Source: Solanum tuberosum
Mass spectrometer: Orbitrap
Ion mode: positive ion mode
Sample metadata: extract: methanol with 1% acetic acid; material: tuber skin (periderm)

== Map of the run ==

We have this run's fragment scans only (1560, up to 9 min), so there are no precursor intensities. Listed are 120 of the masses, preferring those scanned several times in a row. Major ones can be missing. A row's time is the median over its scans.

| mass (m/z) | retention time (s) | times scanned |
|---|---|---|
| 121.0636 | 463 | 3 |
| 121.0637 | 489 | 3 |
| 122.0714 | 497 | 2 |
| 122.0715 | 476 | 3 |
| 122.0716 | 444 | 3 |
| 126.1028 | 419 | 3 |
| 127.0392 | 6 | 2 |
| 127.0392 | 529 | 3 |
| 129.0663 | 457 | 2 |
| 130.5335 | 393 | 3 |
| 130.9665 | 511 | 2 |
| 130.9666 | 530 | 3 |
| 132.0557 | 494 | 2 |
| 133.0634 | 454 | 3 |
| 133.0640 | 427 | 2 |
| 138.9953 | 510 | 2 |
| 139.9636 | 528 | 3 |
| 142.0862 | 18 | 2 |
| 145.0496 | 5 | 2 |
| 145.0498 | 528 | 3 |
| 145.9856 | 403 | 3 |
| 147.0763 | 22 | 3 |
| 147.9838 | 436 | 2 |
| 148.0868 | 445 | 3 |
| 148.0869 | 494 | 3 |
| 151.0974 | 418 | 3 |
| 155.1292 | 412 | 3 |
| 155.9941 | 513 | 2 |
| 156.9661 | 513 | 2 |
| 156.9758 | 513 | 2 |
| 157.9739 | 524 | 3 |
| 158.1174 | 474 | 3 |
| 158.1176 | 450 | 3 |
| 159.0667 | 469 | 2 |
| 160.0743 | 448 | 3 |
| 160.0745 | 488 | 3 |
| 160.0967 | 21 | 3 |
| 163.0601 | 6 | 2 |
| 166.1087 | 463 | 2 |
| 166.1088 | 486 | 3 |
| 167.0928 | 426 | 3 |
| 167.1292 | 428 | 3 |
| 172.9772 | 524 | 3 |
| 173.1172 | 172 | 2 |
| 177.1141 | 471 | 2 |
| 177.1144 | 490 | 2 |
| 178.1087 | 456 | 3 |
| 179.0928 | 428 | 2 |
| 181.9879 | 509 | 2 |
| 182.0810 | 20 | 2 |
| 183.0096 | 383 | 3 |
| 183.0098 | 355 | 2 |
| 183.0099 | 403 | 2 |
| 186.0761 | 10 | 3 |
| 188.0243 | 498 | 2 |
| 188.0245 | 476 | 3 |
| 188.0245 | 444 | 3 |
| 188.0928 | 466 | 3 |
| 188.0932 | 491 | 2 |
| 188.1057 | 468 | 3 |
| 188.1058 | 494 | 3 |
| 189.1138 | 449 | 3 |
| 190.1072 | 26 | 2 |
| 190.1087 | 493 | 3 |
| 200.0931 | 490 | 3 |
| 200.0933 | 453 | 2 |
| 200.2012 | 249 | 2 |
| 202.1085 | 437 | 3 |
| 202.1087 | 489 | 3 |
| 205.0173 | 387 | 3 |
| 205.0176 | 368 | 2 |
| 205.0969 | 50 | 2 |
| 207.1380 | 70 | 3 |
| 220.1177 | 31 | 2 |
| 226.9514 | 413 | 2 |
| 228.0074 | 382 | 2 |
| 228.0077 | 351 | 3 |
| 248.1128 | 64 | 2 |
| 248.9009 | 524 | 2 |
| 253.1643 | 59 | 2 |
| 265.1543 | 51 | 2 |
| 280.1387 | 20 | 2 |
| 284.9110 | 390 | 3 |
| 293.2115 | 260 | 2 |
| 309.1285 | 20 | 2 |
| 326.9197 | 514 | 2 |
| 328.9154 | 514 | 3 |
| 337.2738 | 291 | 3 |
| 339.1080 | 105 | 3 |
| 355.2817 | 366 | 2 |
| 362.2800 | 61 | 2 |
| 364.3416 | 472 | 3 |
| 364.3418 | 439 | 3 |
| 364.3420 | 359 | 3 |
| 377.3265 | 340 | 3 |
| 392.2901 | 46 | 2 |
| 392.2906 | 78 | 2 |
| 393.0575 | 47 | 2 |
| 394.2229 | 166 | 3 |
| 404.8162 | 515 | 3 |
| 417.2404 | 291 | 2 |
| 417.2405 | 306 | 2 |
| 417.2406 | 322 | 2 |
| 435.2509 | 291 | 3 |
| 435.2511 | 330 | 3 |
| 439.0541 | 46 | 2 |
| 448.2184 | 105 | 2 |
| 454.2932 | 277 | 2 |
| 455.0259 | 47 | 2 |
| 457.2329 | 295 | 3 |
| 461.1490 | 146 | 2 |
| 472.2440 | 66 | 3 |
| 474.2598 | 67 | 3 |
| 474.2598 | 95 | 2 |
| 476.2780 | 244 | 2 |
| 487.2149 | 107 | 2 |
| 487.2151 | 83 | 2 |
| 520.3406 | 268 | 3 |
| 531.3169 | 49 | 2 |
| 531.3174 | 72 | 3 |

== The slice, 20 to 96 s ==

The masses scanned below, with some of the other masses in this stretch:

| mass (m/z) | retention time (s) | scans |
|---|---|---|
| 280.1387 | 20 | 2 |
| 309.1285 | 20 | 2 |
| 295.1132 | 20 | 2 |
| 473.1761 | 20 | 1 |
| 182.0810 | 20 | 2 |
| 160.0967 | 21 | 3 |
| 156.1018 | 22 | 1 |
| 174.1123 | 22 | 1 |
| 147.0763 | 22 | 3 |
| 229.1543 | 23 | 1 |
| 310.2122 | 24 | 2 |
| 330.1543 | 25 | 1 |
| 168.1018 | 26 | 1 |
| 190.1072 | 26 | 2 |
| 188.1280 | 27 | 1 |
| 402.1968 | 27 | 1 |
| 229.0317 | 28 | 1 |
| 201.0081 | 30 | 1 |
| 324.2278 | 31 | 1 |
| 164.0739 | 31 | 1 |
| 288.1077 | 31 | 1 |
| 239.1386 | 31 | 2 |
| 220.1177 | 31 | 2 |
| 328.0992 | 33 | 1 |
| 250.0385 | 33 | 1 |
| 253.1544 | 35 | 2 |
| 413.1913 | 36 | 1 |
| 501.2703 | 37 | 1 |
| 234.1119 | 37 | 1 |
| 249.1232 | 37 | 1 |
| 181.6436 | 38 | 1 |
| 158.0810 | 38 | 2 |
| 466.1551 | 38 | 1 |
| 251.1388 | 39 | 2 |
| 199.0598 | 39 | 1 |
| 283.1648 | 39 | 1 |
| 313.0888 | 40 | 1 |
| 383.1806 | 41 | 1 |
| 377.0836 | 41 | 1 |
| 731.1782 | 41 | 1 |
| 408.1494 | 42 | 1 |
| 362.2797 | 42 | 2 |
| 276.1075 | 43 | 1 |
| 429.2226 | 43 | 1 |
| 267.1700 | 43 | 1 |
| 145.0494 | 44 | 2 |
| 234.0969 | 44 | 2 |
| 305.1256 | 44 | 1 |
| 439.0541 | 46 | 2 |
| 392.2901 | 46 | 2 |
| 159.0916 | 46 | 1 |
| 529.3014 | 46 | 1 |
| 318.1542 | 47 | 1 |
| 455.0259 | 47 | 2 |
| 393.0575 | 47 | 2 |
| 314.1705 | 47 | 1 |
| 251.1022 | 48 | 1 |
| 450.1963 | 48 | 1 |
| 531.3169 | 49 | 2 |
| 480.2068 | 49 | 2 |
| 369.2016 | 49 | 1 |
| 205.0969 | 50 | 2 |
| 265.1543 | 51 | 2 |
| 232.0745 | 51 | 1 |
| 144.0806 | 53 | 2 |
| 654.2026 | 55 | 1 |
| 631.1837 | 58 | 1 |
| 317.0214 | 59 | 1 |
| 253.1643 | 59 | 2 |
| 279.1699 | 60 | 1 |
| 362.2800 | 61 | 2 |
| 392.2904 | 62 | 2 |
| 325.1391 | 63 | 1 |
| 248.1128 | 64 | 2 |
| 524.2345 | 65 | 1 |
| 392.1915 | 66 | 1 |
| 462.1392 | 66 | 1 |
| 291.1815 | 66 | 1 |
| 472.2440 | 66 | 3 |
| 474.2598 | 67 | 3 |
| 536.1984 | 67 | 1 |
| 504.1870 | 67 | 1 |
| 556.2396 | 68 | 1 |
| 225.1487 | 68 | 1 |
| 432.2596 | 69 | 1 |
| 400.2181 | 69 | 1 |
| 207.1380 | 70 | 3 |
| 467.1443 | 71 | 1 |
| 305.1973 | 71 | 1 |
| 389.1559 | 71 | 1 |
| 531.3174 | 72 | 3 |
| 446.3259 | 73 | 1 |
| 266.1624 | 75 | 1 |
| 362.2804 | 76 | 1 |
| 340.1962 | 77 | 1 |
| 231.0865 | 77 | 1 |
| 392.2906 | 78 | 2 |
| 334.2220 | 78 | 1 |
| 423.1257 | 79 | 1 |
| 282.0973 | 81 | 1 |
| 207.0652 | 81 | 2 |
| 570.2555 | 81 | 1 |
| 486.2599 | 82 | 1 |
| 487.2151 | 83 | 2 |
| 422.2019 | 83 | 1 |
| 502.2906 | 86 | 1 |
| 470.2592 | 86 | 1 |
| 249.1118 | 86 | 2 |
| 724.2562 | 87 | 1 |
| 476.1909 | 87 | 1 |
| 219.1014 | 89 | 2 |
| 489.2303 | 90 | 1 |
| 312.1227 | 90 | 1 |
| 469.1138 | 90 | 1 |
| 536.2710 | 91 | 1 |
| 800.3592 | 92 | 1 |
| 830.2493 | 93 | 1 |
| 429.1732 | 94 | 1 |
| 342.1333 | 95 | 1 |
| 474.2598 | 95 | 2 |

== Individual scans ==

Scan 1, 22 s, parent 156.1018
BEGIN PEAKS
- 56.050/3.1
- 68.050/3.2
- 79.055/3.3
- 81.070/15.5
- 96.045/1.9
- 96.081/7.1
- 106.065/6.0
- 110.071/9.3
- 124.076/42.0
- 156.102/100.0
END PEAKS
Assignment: Ion formula C8H14NO2+; adduct and structure open. Confidence 0.99.
Candidates for C8H13NO2 [M+H]+, with the chance of each:
- methyl 7-azabicyclo[2.2.1]heptane-2-carboxylate, COC(=O)C1CC2CCC1N2 0.06
- Pyrrolam B, COC12CCCN1C(=O)CC2 0.04
- methyl 2,3,4,7-tetrahydro-1H-azepine-5-carboxylate, COC(=O)C1=CCNCCC1 0.03
- none of these 0.87

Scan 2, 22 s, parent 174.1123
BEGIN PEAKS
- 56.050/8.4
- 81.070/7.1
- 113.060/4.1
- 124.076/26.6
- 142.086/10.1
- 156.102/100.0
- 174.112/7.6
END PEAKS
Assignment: Fragment formulas: 156.102 C8H14NO2+, 124.076 C7H10NO+. Likely formula C8H15NO3 ([M+H]+, ion C8H16NO3+). Confidence 0.82.

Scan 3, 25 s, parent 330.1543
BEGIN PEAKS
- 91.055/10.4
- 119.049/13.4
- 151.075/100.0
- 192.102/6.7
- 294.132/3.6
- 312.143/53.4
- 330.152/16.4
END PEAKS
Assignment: Likely formula C15H23NO7 ([M+H]+, ion C15H24NO7+). Confidence 0.98. Class: Phenols.
Candidates for C15H23NO7 [M+H]+, with the chance of each:
- COc1cc(CCNC(C=O)C(O)C(O)C(O)CO)ccc1O (in silico) 0.12
- COc1cc(CCNCC2(O)OCC(O)C(O)C2O)ccc1O (in silico) 0.07
- none of these 0.81

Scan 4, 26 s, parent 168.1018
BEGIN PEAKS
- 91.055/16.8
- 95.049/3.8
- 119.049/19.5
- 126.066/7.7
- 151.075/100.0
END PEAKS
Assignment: [M+H]+, C9H13NO2, c1(OC)cc(CCN)ccc1O, 3-methoxytyramine [level 2] Isomers are not excluded. (Benzenoids / Phenols)

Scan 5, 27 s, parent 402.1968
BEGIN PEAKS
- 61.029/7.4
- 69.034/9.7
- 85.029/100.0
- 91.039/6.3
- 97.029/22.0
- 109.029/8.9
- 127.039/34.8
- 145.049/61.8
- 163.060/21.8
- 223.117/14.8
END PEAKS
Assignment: [M+NH4]+ of C15H28O11; a weak lead is CCCOC1OC(CO)C(OC2OC(CO)C(O)C(O)C2O)C(O)C1O or something close to it. Confidence 0.52. Class: Organooxygen compounds.
Candidates for C15H28O11 [M+NH4]+, with the chance of each:
- CCCOC1OC(CO)C(OC2OC(CO)C(O)C(O)C2O)C(O)C1O 0.12
- CCCOC1OC(COC2OC(CO)C(O)C(O)C2O)C(O)C(O)C1O 0.11
- none of these 0.77

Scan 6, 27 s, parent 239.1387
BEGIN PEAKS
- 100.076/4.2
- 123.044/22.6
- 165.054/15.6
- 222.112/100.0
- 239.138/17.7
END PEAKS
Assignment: Neutral losses: NH3 to 222.112. Likely N-(3-aminopropyl)-3-(3,4-dihydroxyphenyl)propanimidic acid, NCCCNC(=O)CCc1ccc(O)c(O)c1 (C12H18N2O3, [M+H]+). Confidence 0.72. Class: Phenols.
Candidates for C12H18N2O3 [M+H]+, with the chance of each:
- N-(3-aminopropyl)-3-(3,4-dihydroxyphenyl)propanimidic acid, NCCCNC(=O)CCc1ccc(O)c(O)c1 0.72
- none of these 0.28

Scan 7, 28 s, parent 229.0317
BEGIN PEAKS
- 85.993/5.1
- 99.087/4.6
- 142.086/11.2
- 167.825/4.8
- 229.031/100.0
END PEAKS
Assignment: Ion formula C7H10NaO7+; adduct and structure open. This ion alone may not settle the call.

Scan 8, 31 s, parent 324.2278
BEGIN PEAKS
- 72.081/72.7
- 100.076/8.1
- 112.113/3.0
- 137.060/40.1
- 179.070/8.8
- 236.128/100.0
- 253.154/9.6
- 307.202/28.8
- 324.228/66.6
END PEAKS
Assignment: Fragment formulas: 307.202 C17H27N2O3+, 253.154 C13H21N2O3+, 236.128 C13H18NO3+, 179.070 C10H11O3+, 137.060 C8H9O2+, 72.081 C4H10N+. Likely formula C17H29N3O3 ([M+H]+, ion C17H30N3O3+). Confidence 0.99. Class: Phenols.
Candidates for C17H29N3O3 [M+H]+, with the chance of each:
- COc1cc(CCC(=O)NCCCNCCCCN)ccc1O (in silico) 0.19
- COc1cc(CCC(=O)NCCCCNCCCN)ccc1O (in silico) 0.03
- none of these 0.78

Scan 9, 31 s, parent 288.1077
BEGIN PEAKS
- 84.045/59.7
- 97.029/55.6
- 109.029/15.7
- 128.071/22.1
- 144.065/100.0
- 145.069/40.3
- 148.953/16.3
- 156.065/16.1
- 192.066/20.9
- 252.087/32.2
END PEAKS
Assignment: Peaks explained: 252.087 C12H14NO5+, 192.066 C10H10NO3+, 144.065 C6H10NO3+, 128.071 C6H10NO2+, 97.029 C5H5O2+, 84.045 C4H6NO+. Ion formula C12H18NO7+; adduct and structure open. Confidence 0.96.

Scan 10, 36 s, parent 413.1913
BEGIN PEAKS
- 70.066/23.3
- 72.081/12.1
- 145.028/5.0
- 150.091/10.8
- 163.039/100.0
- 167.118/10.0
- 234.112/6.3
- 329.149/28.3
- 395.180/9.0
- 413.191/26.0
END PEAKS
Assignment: Peaks explained: 329.149 C18H21N2O4+, 167.118 C9H15N2O+, 163.039 C9H7O3+, 150.091 C9H12NO+, 72.081 C4H10N+, 70.066 C4H8N+. Likely formula C19H28N2O8 ([M+H]+, ion C19H29N2O8+). Confidence 0.97.
Candidates for C19H28N2O8 [M+H]+, with the chance of each:
- O=C(C=Cc1ccc(O)c(O)c1)NCCCCNCC(=O)C(O)C(O)C(O)CO (in silico) 0.17
- none of these 0.83

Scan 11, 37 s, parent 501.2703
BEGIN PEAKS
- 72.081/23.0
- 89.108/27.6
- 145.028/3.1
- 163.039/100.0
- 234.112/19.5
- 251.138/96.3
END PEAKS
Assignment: Fragment formulas: 251.138 C13H19N2O3+, 163.039 C9H7O3+, 89.108 C4H13N2+, 72.081 C4H10N+. Ion formula C26H37N4O6+; adduct and structure open. Confidence 0.97. Class: Cinnamic acids and derivatives.

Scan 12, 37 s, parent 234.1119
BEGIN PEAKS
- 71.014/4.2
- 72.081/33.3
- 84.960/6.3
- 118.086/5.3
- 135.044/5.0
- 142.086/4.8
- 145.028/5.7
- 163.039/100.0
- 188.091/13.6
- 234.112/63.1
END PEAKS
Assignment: Best ion formula, uncertain: C13H16NO3+. This ion alone may not settle the call. Confidence 0.89.

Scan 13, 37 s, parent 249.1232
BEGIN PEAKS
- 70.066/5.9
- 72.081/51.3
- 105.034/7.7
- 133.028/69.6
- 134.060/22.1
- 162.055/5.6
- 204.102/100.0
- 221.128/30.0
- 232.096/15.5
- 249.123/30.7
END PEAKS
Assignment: Ion formula C13H17N2O3+; adduct and structure open. Confidence 0.98.
Candidates for C13H16N2O3 [M+H]+, with the chance of each:
- NCCCCNC(=O)C=CC1=CC(=O)C(=O)C=C1 (in silico) 0.17
- none of these 0.83

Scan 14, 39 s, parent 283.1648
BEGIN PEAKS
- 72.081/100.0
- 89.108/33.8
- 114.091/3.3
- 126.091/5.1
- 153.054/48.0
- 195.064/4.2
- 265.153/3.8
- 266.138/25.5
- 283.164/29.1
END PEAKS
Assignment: Likely formula C14H22N2O4 ([M+H]+, ion C14H23N2O4+). Confidence 1.00. Class: Phenols.

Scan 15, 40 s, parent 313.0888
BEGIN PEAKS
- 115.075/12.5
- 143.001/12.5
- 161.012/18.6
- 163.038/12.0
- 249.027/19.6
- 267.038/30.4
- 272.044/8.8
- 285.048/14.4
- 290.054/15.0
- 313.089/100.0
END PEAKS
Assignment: No annotation.

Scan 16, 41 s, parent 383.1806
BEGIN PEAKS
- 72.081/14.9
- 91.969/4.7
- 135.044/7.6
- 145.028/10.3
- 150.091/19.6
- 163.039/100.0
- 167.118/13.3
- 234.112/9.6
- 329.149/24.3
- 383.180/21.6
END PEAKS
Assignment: Neutral losses: 3 H2O to 329.149. Small ions: 72.081 C4H10N+. Ranked ion formulas (unconfirmed): C18H27N2O7+, score 0.41.

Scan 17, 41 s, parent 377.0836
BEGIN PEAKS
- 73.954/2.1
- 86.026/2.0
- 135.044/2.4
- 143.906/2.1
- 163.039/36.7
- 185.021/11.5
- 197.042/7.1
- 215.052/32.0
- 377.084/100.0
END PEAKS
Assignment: Ion formula C16H18NaO9+; adduct and structure open. Confidence 0.99. Class: Organooxygen compounds. Possibly formed in the source.

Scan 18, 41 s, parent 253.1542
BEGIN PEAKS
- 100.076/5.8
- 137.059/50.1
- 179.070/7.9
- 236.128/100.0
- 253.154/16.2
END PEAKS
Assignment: Fragments: 236.128 C13H18NO3+, 137.059 C8H9O2+. Likely formula C13H20N2O3 ([M+H]+, ion C13H21N2O3+). Confidence 0.99. Class: Phenols.
Candidates for C13H20N2O3 [M+H]+, with the chance of each:
- COc1cc(CCC(=O)NCCCN)ccc1O (in silico) 0.22
- none of these 0.78

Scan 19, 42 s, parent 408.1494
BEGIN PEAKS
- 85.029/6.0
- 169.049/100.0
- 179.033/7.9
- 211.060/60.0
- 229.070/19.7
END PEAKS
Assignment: Likely formula C16H22O11 ([M+NH4]+, ion C16H26NO11+). Confidence 0.99.

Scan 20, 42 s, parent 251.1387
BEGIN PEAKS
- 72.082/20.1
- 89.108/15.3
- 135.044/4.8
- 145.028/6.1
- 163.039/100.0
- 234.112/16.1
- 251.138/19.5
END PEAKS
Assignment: Fragment formulas: 234.112 C13H16NO3+, 163.039 C9H7O3+, 72.082 C4H10N+. C13H18N2O3, seen as [M+H]+. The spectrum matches Caffeoyl putrescin, NCCCCNC(=O)C=Cc1ccc(O)c(O)c1 (MSI level 2). Stereochemistry is not determined.

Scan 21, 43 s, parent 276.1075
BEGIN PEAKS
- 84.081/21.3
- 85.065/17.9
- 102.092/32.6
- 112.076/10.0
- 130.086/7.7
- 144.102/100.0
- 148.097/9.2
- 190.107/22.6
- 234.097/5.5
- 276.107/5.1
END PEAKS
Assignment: Fragment formulas: 190.107 C8H16NO4+, 144.102 C7H14NO2+, 102.092 C5H12NO+, 84.081 C5H10N+. Ion formula C11H18NO7+; adduct and structure open. Confidence 0.97. Class: Carboxylic acids and derivatives.

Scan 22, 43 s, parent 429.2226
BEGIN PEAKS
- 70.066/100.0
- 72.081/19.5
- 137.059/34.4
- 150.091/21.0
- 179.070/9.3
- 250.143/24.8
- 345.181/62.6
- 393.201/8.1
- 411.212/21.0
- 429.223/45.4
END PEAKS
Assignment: Fragments: 411.212 C20H31N2O7+, 345.181 C19H25N2O4+, 250.143 C14H20NO3+, 150.091 C9H12NO+, 137.059 C8H9O2+, 70.066 C4H8N+. Likely formula C20H32N2O8 ([M+H]+, ion C20H33N2O8+). Confidence 0.91. Class: Phenols.
Candidates for C20H32N2O8 [M+H]+, with the chance of each:
- COc1cc(CCC(=O)NCCCCNCC(=O)C(O)C(O)C(O)CO)ccc1O (in silico) 0.22
- none of these 0.78

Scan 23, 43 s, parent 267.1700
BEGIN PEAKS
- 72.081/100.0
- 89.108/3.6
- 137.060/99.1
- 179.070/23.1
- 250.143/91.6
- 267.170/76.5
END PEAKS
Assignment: Neutral losses: NH3 to 250.143. Likely COc1cc(CCC(=O)NCCCCN)ccc1O (C14H22N2O3, [M+H]+). Confidence 0.77. Class: Phenols.
Candidates for C14H22N2O3 [M+H]+, with the chance of each:
- COc1cc(CCC(=O)NCCCCN)ccc1O 0.77
- none of these 0.23

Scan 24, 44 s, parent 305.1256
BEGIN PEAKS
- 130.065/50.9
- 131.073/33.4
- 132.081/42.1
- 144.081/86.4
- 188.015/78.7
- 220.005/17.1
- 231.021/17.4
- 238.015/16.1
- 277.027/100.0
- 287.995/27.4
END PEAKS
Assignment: Comes out with scan 23, and together they fit one molecule, C14H22N2O3, as [M+H]+ there and [M+K]+ here. So this ion is probably C14H22KN2O3+.

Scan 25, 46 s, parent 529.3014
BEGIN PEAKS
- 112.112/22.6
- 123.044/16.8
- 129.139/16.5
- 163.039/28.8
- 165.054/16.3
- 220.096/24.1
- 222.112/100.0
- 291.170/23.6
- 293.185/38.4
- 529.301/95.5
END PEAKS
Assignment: Likely formula C28H40N4O6 ([M+H]+, ion C28H41N4O6+). Confidence 1.00. Class: Phenols.

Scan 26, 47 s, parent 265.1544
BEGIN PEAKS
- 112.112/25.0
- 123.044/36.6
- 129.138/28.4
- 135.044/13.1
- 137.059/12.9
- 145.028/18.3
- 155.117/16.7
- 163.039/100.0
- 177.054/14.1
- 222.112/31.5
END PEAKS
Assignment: Likely formula C14H20N2O3 ([M+H]+, ion C14H21N2O3+). Confidence 0.95.
Candidates for C14H20N2O3 [M+H]+, with the chance of each:
- N-(5-aminopentyl)-3-(3,4-dihydroxyphenyl)prop-2-enamide, NCCCCCNC(=O)C=Cc1ccc(O)c(O)c1 (in silico) 0.20
- COc1ccc(C=CC(=O)NCCCCN)cc1O 0.07
- none of these 0.73

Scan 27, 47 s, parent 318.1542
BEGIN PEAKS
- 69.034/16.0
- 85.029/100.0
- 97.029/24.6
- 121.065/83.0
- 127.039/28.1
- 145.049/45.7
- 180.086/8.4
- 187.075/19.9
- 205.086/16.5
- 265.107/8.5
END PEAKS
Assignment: Peaks explained: 145.049 C6H9O4+, 121.065 C8H9O+, 85.029 C4H5O2+. Neutral formula C14H20O7 ([M+NH4]+); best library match Salidroside, SMILES OCC1OC(OCCc2ccc(O)cc2)C(O)C(O)C1O. Ambiguous: 2-[4-(2-hydroxyethyl)phenoxy]-6-(hydroxymethyl)oxane-3,4,5-triol (OCCc1ccc(OC2OC(CO)C(O)C(O)C2O)cc1) fits too.

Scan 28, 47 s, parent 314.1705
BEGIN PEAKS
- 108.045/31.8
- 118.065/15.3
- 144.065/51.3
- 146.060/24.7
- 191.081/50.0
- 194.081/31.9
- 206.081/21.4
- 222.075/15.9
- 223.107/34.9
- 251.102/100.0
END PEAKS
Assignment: Neutral losses: C3H9NO2 to 223.107. Best ion formula, uncertain: C14H24N3O5+. A better scan would help confirm this. Confidence 0.81.

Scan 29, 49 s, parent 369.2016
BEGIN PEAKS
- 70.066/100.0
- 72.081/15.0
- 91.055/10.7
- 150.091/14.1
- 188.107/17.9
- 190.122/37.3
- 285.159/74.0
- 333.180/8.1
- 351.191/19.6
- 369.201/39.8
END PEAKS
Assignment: Likely formula C18H28N2O6 ([M+H]+, ion C18H29N2O6+). Confidence 0.93. Class: Benzene and substituted derivatives.
Candidates for C18H28N2O6 [M+H]+, with the chance of each:
- O=C(Cc1ccccc1)NCCCCNCC(=O)C(O)C(O)C(O)CO (in silico) 0.20
- none of these 0.80

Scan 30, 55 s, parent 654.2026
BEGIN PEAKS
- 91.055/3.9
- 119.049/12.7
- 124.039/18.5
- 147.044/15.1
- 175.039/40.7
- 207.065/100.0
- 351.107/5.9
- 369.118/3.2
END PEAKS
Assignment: Best ion formula, uncertain: C29H36NO16+. Confidence 0.69.

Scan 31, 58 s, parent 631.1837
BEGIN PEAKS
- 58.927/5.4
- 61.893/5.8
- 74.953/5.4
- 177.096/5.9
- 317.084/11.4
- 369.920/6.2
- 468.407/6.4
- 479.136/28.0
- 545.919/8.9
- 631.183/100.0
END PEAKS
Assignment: Fragments: 479.136 C17H28NaO14+, 317.084 C11H18NaO9+. Best ion formula, uncertain: C25H36NaO17+.

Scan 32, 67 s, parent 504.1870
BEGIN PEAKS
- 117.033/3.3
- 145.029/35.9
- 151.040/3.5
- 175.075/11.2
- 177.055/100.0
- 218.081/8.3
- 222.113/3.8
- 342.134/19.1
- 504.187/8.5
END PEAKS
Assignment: Neutral losses: C6H10O5 to 342.134. Best ion formula, uncertain: C25H30NO10+. Confidence 0.89.

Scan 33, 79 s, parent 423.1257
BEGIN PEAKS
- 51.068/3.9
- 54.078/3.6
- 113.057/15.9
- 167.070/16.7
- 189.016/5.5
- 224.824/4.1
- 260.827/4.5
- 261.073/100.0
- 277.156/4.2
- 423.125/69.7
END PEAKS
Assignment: Neutral losses: C6H10O5 to 261.073. Best ion formula, uncertain: C18H24NaO10+. Confidence 0.84.

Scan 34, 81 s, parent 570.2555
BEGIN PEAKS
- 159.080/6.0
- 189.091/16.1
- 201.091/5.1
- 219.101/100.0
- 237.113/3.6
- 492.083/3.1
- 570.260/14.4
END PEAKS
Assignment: Fragment formulas: 219.101 C13H15O3+, 201.091 C13H13O2+, 189.091 C12H13O2+, 159.080 C11H11O+. [M+NH4]+ of C27H36O12; a weak lead is 5'-Methoxyisolariciresinol 3alpha-O-beta-glucopyranoside, COc1cc2c(cc1O)C(c1cc(OC)c(O)c(OC)c1)C(COC1OC(CO)C(O)C(O)C1O)C(CO)C2 or something close to it. Confidence 0.53. Class: Lignan glycosides.
Candidates for C27H36O12 [M+NH4]+, with the chance of each:
- 5'-Methoxyisolariciresinol 3alpha-O-beta-glucopyranoside, COc1cc2c(cc1O)C(c1cc(OC)c(O)c(OC)c1)C(COC1OC(CO)C(O)C(O)C1O)C(CO)C2 0.17
- Lyoniside, COc1cc(C2c3c(cc(OC)c(O)c3OC)CC(CO)C2COC2OCC(O)C(O)C2O)cc(OC)c1O 0.13
- none of these 0.70

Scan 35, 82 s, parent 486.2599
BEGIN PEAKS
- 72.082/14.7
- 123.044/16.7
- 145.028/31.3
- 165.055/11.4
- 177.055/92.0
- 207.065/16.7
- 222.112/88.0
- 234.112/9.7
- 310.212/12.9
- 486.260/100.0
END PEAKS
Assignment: Likely formula C26H35N3O6 ([M+H]+, ion C26H36N3O6+). Confidence 0.98. Class: Phenols.
Candidates for C26H35N3O6 [M+H]+, with the chance of each:
- COc1cc(C=CC(=O)NCCCCNCCCNC(=O)CCc2ccc(O)c(O)c2)ccc1O (in silico) 0.17
- COc1cc(C=CC(=O)NCCCNCCCCNC(=O)CCc2ccc(O)c(O)c2)ccc1O (in silico) 0.06
- none of these 0.77

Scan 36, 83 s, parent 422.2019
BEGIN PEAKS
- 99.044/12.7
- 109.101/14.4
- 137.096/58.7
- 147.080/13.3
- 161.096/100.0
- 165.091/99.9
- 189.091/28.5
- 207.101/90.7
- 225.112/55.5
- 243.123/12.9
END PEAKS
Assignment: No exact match. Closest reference: a known compound, CC1=C(COC2OC(CO)C(O)C(O)C2O)C(C(CO)C(=O)O)CC1 ([M+NH4]+ 380.1915), shifted by +42.0106 (+C2H2O). Ion C18H32NO10+, neutral C18H28O10. The formula is firmer than the structure.

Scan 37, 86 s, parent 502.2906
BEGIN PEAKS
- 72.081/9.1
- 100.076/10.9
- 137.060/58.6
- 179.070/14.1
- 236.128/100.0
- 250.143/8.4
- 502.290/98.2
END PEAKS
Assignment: Fragment formulas: 236.128 C13H18NO3+, 137.060 C8H9O2+. Ion formula C27H40N3O6+; adduct and structure open. Confidence 1.00. Class: Phenols.

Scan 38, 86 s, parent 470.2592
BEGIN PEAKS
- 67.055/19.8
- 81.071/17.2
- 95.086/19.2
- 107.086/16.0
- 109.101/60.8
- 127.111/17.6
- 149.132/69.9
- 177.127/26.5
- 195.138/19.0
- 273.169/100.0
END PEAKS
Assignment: Fragments: 273.169 C14H25O5+, 149.132 C11H17+, 109.101 C8H13+. Likely formula C20H36O11 ([M+NH4]+, ion C20H40NO11+). Confidence 0.98.

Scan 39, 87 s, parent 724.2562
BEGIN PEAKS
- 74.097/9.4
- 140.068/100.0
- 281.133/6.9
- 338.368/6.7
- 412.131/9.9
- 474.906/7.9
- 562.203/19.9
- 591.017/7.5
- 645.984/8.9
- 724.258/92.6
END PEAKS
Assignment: Neutral losses: C6H10O5 to 562.203. Small ions: 74.097 C4H12N+. Ranked ion formulas (unconfirmed): C35H43NNaO14+, score 0.09.

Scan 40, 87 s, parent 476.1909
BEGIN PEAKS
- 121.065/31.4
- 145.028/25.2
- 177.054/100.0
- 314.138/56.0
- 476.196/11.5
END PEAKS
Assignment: Likely formula C24H29NO9 ([M+H]+, ion C24H30NO9+). Confidence 1.00. Class: Organooxygen compounds.
Candidates for C24H29NO9 [M+H]+, with the chance of each:
- COc1cc(C=CC(=O)NCCc2ccc(O)cc2)ccc1OC1OC(CO)C(O)C(O)C1O 0.47
- N-feruloyl tyramine-4-O-glucoside, COc1cc(C=CC(=O)NCCc2ccc(OC3OC(CO)C(O)C(O)C3O)cc2)ccc1O 0.30
- none of these 0.23

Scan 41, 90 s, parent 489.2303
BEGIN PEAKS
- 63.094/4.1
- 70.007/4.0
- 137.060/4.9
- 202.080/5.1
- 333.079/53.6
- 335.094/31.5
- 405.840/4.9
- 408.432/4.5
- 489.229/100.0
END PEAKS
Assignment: Likely formula C21H38O11 ([M+Na]+, ion C21H38NaO11+). Confidence 0.97. Class: Fatty Acyls.

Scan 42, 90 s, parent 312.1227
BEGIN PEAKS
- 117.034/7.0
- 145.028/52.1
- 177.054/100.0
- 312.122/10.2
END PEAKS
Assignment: Ion formula C18H18NO4+; adduct and structure open. Confidence 1.00.

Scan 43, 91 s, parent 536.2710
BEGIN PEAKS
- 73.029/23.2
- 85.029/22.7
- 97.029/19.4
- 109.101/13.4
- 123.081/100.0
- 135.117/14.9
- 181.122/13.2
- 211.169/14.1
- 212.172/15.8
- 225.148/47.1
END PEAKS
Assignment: Fragment formulas: 225.148 C13H21O3+, 123.081 C8H11O+, 85.029 C4H5O2+, 73.029 C3H5O2+. Likely formula C24H38O12 ([M+NH4]+, ion C24H42NO12+). Confidence 0.94.

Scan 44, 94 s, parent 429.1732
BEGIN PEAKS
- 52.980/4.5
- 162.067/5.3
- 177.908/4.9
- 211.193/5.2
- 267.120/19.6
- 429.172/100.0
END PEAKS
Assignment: Neutral losses: C6H10O5 to 267.120. Best ion formula, uncertain: C18H30NaO10+.

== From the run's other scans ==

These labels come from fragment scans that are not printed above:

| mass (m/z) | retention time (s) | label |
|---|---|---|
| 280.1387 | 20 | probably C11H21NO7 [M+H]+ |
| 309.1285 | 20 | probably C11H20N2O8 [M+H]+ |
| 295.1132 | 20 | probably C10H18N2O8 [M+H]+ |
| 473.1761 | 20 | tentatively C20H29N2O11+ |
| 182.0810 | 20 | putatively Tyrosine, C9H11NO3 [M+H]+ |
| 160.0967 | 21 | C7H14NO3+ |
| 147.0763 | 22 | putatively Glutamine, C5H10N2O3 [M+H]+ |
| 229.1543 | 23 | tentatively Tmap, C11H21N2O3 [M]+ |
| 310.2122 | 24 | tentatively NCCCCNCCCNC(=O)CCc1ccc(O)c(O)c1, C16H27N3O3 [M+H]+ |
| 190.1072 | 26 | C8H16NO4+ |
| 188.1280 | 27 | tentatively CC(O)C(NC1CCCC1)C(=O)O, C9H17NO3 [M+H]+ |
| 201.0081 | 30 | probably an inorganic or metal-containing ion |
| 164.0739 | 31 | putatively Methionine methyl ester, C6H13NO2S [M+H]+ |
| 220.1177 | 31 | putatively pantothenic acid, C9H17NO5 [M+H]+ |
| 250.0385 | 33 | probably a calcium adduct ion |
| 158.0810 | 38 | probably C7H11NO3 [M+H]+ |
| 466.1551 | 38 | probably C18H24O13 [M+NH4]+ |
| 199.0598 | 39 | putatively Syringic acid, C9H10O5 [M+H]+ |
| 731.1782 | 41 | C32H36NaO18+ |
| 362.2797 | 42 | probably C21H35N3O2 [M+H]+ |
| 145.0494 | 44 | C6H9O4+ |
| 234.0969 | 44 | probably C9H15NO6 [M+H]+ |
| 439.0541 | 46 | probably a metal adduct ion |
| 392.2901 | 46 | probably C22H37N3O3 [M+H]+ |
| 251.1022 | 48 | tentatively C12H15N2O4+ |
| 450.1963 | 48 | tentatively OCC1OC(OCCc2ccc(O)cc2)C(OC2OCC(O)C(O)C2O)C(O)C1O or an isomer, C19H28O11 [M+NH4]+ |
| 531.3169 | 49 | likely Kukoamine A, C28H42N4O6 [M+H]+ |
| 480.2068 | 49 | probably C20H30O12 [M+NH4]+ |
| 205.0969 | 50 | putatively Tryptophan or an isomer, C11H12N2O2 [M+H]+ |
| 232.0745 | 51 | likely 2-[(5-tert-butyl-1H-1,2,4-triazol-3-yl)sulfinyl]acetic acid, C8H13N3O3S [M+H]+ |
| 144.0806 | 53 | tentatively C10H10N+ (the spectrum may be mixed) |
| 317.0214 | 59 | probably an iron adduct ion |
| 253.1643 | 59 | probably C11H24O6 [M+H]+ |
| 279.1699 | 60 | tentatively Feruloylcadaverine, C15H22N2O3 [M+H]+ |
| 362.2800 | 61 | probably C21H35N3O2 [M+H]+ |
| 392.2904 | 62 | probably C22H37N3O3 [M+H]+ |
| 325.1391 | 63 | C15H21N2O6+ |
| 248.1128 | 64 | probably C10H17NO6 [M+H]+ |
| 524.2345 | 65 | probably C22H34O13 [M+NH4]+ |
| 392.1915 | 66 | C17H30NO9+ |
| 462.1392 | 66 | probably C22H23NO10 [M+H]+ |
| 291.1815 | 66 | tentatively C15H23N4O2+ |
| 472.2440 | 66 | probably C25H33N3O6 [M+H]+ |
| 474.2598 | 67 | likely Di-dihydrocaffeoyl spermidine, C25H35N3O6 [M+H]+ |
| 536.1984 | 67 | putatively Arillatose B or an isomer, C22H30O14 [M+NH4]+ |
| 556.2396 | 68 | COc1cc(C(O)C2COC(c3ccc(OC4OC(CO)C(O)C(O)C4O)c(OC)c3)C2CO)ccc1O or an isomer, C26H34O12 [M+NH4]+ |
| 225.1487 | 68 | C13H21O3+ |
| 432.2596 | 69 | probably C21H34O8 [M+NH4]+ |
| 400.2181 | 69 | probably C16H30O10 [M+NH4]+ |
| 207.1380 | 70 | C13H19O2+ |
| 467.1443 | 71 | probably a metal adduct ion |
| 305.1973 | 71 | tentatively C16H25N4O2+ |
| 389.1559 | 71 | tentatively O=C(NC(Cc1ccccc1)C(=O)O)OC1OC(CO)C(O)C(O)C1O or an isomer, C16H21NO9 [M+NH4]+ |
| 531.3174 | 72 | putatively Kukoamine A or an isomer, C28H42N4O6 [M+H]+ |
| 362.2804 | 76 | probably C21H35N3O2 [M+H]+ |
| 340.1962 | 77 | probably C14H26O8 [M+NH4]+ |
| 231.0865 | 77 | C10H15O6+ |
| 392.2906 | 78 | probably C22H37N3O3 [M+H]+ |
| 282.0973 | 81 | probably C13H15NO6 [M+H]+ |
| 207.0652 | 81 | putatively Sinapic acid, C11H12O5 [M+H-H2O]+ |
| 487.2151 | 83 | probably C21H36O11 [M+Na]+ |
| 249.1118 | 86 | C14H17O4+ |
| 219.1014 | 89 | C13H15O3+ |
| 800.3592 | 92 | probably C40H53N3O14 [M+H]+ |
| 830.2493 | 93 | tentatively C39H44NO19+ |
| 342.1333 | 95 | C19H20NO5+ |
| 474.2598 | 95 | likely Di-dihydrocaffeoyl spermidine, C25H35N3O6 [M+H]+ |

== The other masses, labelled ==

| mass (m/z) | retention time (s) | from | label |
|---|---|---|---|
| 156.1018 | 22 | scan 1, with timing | probably [M+H-H2O]+ of the molecule that gives 174.1123 (C8H15NO3) |
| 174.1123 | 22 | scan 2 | probably C8H15NO3 [M+H]+ |
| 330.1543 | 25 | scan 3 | probably C15H23NO7 [M+H]+ |
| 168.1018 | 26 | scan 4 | putatively 3-methoxytyramine, C9H13NO2 [M+H]+ |
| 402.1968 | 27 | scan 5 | tentatively CCCOC1OC(CO)C(OC2OC(CO)C(O)C(O)C2O)C(O)C1O or an isomer, C15H28O11 [M+NH4]+ |
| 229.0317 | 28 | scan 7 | probably C7H10NaO7+ |
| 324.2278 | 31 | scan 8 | probably C17H29N3O3 [M+H]+ |
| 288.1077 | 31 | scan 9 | C12H18NO7+ |
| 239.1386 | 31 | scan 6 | likely N-(3-aminopropyl)-3-(3,4-dihydroxyphenyl)propanimidic acid, C12H18N2O3 [M+H]+ |
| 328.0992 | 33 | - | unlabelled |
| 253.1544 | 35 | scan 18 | probably C13H20N2O3 [M+H]+ |
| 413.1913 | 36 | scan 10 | probably C19H28N2O8 [M+H]+ |
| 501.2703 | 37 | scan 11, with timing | probably [2M+H]+ of the molecule that gives 251.1388 (putatively Caffeoyl putrescin) |
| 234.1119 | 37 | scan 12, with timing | probably [M+H-NH3]+ of the molecule that gives 251.1388 (putatively Caffeoyl putrescin) |
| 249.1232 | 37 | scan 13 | C13H17N2O3+ |
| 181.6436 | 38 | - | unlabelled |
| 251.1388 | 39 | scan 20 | putatively Caffeoyl putrescin, C13H18N2O3 [M+H]+ |
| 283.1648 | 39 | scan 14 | probably C14H22N2O4 [M+H]+ |
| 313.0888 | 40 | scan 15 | unlabelled |
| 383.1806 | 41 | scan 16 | unlabelled |
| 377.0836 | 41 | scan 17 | C16H18NaO9+ |
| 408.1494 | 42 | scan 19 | probably C16H22O11 [M+NH4]+ |
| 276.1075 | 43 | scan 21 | C11H18NO7+ |
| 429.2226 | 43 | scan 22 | probably C20H32N2O8 [M+H]+ |
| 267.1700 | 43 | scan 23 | likely COc1cc(CCC(=O)NCCCCN)ccc1O, C14H22N2O3 [M+H]+ |
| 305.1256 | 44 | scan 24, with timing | probably [M+K]+ of the molecule that gives 267.1700 (likely COc1cc(CCC(=O)NCCCCN)ccc1O) |
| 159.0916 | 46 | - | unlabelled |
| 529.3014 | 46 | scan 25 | probably C28H40N4O6 [M+H]+ |
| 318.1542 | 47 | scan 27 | putatively Salidroside or an isomer, C14H20O7 [M+NH4]+ |
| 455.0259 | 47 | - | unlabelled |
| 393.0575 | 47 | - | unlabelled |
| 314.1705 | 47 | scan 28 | tentatively C14H24N3O5+ |
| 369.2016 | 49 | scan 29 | probably C18H28N2O6 [M+H]+ |
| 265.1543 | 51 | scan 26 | probably C14H20N2O3 [M+H]+ |
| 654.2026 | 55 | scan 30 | tentatively C29H36NO16+ |
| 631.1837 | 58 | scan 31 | tentatively C25H36NaO17+ |
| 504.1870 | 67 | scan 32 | tentatively C25H30NO10+ |
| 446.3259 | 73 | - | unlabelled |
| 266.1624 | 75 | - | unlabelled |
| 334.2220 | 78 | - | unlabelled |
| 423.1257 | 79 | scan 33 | tentatively C18H24NaO10+ |
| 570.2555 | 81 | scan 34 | tentatively 5'-Methoxyisolariciresinol 3alpha-O-beta-glucopyranoside or an isomer, C27H36O12 [M+NH4]+ |
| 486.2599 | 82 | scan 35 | probably C26H35N3O6 [M+H]+ |
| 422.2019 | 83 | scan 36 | probably C18H28O10 [M+NH4]+ |
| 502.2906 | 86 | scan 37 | C27H40N3O6+ |
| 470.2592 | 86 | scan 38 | probably C20H36O11 [M+NH4]+ |
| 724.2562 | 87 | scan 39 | unlabelled |
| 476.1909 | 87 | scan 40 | probably C24H29NO9 [M+H]+ |
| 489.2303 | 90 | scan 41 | probably C21H38O11 [M+Na]+ |
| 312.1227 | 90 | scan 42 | C18H18NO4+ |
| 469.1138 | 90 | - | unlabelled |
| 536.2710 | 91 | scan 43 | probably C24H38O12 [M+NH4]+ |
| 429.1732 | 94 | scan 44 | tentatively C18H30NaO10+ |

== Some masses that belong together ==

- At 22 s, 2 masses probably come from one molecule, C8H15NO3: 174.1123 [M+H]+ and 156.1018 [M+H-H2O]+.
- At 39 s, 3 masses probably come from one molecule, putatively Caffeoyl putrescin (C13H18N2O3): 251.1388 [M+H]+, 501.2703 [2M+H]+ and 234.1119 [M+H-NH3]+.
- At 43 s, 2 masses probably come from one molecule, likely COc1cc(CCC(=O)NCCCCN)ccc1O (C14H22N2O3): 267.1700 [M+H]+ and 305.1256 [M+K]+.